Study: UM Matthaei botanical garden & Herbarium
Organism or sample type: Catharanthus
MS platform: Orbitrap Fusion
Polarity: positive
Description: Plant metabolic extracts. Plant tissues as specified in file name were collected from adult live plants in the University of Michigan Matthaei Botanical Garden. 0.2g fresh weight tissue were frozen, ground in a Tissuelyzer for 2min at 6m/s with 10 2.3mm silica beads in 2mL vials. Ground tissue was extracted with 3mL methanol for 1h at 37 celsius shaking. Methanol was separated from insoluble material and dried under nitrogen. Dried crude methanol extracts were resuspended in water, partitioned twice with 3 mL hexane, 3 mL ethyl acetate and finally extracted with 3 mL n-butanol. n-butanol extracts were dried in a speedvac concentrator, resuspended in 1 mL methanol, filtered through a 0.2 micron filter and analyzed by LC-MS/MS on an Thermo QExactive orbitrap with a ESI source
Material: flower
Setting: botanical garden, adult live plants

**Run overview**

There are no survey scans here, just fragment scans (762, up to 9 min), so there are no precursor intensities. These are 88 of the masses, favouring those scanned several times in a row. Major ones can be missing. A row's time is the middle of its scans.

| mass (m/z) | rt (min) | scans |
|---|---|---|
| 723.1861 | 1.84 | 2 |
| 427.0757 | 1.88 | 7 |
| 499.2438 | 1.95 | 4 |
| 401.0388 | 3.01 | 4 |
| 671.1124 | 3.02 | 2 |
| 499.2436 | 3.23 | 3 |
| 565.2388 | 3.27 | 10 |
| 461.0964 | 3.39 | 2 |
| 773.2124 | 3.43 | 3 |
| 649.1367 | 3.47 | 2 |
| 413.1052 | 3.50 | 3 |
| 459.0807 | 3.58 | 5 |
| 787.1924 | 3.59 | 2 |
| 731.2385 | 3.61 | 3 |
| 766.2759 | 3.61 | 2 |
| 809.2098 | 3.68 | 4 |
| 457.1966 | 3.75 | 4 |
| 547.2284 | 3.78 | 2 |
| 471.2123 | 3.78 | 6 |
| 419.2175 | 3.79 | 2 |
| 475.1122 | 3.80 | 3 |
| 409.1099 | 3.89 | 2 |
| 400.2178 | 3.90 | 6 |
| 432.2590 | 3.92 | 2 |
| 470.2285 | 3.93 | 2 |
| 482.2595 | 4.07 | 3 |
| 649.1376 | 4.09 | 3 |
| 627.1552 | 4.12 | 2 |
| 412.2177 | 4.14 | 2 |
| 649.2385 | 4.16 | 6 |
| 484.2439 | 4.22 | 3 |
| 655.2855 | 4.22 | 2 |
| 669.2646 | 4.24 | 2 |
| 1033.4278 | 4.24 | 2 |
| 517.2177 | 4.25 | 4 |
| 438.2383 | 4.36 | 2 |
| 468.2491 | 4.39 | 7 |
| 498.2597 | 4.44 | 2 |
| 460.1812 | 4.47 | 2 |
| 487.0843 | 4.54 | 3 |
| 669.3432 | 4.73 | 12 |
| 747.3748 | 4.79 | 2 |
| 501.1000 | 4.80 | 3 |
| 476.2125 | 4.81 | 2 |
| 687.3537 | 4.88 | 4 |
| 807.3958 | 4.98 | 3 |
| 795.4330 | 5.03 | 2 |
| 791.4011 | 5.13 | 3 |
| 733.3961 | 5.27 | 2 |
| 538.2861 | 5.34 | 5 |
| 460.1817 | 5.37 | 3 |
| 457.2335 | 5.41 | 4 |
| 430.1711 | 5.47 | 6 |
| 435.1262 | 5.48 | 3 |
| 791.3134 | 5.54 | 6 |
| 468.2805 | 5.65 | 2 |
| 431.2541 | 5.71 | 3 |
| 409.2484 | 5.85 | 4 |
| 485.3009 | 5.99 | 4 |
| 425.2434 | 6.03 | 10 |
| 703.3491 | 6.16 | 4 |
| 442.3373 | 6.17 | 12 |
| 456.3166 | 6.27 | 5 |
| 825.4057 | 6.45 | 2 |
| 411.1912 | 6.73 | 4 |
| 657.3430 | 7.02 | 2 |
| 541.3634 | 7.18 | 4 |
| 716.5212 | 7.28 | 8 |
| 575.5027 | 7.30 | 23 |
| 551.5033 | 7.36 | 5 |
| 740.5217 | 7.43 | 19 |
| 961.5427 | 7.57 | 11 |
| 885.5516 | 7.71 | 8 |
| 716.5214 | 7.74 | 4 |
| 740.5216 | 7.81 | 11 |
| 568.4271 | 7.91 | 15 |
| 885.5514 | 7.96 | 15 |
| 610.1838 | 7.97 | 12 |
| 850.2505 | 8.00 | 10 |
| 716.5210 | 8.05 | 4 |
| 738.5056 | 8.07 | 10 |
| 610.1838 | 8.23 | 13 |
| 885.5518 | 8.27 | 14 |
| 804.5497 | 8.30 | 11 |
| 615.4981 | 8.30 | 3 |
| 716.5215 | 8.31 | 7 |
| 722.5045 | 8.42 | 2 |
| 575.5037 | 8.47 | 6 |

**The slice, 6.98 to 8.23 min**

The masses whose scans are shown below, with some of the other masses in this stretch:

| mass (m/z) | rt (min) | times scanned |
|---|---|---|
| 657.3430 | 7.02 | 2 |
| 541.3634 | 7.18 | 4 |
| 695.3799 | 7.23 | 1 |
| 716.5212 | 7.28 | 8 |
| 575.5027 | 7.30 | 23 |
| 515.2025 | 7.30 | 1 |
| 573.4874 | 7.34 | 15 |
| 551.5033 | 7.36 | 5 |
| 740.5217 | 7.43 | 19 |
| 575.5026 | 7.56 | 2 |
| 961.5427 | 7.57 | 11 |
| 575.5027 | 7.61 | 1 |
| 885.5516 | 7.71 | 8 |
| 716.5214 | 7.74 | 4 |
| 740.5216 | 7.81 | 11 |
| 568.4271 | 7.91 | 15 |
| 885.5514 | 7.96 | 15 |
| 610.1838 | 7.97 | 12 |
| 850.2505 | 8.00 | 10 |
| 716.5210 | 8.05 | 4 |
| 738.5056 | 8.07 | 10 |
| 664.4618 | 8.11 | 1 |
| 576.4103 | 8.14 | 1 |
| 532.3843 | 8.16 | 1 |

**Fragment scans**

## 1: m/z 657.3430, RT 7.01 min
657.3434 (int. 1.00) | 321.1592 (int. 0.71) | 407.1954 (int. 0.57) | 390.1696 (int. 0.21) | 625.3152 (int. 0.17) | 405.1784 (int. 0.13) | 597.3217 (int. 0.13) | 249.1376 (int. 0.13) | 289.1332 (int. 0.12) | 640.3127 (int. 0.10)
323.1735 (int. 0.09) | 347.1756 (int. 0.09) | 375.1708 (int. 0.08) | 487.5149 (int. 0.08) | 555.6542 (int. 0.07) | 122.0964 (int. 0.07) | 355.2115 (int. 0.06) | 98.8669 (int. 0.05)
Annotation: Mass differences fit C2H4O2 to 597.3217. Assigned ions: 390.1696 C24H24NO4+, 321.1592 C20H21N2O2+. Ion C41H45N4O4+, likely [M+H]+ of C41H44N4O4; structure open.

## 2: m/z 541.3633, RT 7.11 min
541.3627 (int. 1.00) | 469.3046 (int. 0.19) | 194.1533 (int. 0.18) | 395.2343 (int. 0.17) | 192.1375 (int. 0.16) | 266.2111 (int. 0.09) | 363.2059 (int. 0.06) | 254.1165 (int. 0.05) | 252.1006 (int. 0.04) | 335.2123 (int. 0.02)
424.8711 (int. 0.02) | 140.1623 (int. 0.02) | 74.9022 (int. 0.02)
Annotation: Assigned ions: 395.2343 C24H31N2O3+, 266.2111 C16H28NO2+, 194.1533 C12H20NO+, 192.1375 C12H18NO+. Tentative composition C32H49N2O5+. (p = 0.51)

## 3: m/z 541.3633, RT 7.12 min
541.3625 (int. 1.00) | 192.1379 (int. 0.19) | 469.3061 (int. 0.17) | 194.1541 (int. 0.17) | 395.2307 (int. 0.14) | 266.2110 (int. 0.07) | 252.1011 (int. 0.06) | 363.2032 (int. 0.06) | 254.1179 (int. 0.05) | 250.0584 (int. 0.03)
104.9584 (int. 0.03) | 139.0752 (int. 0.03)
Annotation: Fragment formulas: 469.3061 C28H41N2O4+, 266.2110 C16H28NO2+, 194.1541 C12H20NO+, 192.1379 C12H18NO+. Tentative composition C32H49N2O5+. (p = 0.51)

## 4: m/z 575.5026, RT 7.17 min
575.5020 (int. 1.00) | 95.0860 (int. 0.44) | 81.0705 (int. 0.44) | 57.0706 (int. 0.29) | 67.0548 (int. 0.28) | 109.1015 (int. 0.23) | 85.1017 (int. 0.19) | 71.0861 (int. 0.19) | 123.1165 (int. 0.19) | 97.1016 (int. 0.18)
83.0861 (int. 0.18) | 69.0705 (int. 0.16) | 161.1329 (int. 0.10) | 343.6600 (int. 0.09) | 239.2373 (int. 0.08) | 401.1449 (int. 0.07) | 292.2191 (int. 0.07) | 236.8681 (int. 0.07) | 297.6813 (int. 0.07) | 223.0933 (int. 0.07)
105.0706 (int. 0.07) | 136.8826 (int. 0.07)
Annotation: Assigned product ions: 95.0860 C7H11+, 81.0705 C6H9+. Ion C37H67O4+, likely [M+H-H2O]+ of C37H68O5; structure open. (p = 0.90) Likely class: Glycerolipids.

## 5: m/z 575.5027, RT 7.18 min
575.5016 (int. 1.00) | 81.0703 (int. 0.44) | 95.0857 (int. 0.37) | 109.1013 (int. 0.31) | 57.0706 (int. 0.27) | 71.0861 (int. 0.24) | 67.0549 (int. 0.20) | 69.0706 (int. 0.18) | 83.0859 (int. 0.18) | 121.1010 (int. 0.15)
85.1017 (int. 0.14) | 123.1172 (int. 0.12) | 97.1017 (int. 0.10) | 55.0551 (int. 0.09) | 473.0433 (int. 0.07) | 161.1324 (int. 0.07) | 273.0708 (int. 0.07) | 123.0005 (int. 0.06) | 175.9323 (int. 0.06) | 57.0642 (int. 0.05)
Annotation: Ion C37H67O4+, likely [M+H-H2O]+ of C37H68O5; structure open. (p = 0.80)

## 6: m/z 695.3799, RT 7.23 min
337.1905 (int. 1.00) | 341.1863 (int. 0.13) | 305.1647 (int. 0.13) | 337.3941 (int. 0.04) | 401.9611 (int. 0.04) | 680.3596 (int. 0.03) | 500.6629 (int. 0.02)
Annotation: Assigned ions: 341.1863 C20H25N2O3+, 337.1905 C21H25N2O2+, 305.1647 C20H21N2O+. Tentative composition C41H51N4O6+. (p = 0.77)

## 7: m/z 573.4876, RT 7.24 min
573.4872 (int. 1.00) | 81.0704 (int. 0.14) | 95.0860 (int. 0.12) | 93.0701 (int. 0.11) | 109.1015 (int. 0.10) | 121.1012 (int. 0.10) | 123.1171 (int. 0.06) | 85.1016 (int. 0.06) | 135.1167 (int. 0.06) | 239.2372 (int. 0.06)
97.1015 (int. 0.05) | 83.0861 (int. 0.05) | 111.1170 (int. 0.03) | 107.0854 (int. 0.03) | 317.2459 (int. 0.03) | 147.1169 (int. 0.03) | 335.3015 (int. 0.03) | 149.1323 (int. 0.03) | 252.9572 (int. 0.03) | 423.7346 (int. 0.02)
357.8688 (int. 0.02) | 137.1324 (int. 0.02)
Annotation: Tentative composition C37H65O4+.

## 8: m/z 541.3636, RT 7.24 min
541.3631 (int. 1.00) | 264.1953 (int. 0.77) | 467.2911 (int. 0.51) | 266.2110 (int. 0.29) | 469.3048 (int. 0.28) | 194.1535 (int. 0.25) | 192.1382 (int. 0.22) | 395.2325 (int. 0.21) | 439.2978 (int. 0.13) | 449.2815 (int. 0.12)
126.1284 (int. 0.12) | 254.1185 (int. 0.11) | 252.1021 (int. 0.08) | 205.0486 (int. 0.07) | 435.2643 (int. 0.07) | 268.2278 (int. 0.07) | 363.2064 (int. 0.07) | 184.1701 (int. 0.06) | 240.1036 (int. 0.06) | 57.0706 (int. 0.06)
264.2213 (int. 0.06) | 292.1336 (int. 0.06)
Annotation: Fragments: 467.2911 C28H39N2O4+, 395.2325 C24H31N2O3+, 266.2110 C16H28NO2+, 264.1953 C16H26NO2+, 194.1535 C12H20NO+, 192.1382 C12H18NO+. Tentative composition C32H49N2O5+. (p = 0.88)

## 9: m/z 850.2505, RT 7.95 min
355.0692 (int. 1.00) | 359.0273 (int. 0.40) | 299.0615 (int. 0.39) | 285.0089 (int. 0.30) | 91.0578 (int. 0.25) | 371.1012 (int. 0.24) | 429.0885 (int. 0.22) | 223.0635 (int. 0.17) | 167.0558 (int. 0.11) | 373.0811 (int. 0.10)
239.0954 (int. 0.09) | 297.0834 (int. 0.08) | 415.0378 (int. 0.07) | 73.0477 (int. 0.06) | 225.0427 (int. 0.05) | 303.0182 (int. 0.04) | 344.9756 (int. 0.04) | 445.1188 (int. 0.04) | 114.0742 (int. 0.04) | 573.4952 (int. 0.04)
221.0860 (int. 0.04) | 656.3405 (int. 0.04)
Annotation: Reads as siloxane background ion. (p = 0.95)

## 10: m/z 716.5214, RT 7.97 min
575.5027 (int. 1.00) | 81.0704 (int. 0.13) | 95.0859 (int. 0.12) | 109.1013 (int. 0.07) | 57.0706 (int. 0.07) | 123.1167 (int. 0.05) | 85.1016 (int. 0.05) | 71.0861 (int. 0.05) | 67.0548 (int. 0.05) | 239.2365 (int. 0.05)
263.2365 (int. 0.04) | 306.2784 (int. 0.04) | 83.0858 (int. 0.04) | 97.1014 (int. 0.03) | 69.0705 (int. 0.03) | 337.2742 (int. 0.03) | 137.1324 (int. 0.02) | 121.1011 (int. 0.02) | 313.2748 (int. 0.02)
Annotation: Fragments: 575.5027 C37H67O4+, 123.1167 C9H15+, 109.1013 C8H13+, 95.0859 C7H11+, 81.0704 C6H9+, 57.0706 C4H9+. PE 34:2, C39H74NO8P, [M+H]+; phosphatidylethanolamine by its class-specific fragments.

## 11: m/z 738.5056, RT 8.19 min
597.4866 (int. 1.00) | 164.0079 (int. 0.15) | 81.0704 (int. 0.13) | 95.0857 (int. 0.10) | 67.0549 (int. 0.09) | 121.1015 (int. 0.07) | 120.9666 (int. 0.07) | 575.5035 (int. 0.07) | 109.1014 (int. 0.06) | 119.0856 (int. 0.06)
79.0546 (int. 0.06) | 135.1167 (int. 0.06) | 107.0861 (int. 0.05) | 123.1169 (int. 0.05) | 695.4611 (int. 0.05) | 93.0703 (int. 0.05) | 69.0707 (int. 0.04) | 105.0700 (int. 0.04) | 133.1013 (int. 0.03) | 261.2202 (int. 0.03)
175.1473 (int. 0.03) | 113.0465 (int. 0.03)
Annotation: This mass peaks at the same time as that of scan 10, and the two masses fit one molecule, C39H74NO8P, as [M+H]+ there and [M+Na]+ here. Mass differences fit C2H8NO4P to 597.4866. Likely the lipid PE 34:2 (C39H74NO8P, [M+Na]+). This ion alone may not settle the call. (p = 0.86)

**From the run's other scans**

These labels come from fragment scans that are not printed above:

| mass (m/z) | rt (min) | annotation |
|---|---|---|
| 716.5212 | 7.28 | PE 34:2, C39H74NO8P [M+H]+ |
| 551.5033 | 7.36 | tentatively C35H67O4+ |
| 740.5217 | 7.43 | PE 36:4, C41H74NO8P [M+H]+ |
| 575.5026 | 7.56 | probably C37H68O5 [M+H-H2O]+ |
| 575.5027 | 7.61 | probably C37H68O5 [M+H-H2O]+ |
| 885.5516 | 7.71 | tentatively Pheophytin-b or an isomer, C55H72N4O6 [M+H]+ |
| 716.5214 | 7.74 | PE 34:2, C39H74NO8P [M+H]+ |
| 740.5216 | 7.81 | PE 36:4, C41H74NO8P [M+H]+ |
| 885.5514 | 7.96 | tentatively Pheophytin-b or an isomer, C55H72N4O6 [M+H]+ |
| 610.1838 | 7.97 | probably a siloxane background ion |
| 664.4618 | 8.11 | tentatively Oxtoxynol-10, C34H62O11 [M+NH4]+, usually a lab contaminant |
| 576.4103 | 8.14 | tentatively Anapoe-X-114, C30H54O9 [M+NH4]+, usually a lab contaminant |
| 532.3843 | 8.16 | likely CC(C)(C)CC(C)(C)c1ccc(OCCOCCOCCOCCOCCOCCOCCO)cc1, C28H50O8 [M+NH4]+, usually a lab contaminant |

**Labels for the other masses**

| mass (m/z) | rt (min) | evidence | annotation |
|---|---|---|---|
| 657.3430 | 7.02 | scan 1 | probably C41H44N4O4 [M+H]+ |
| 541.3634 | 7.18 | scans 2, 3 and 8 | tentatively C32H49N2O5+ |
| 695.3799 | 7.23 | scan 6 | tentatively C41H51N4O6+ |
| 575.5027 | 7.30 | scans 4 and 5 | probably C37H68O5 [M+H-H2O]+ |
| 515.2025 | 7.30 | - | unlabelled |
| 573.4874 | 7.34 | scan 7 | tentatively C37H65O4+ |
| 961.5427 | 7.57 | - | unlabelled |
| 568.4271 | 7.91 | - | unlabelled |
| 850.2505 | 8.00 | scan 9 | probably a siloxane background ion |
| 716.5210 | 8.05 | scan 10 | PE 34:2, C39H74NO8P [M+H]+ |
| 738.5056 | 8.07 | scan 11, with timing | probably [M+Na]+ of the molecule that gives 716.5210 (PE 34:2) |

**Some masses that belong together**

- At 8.05 min, 2 masses probably come from one molecule, PE 34:2 (C39H74NO8P): 716.5210 [M+H]+ and 738.5056 [M+Na]+.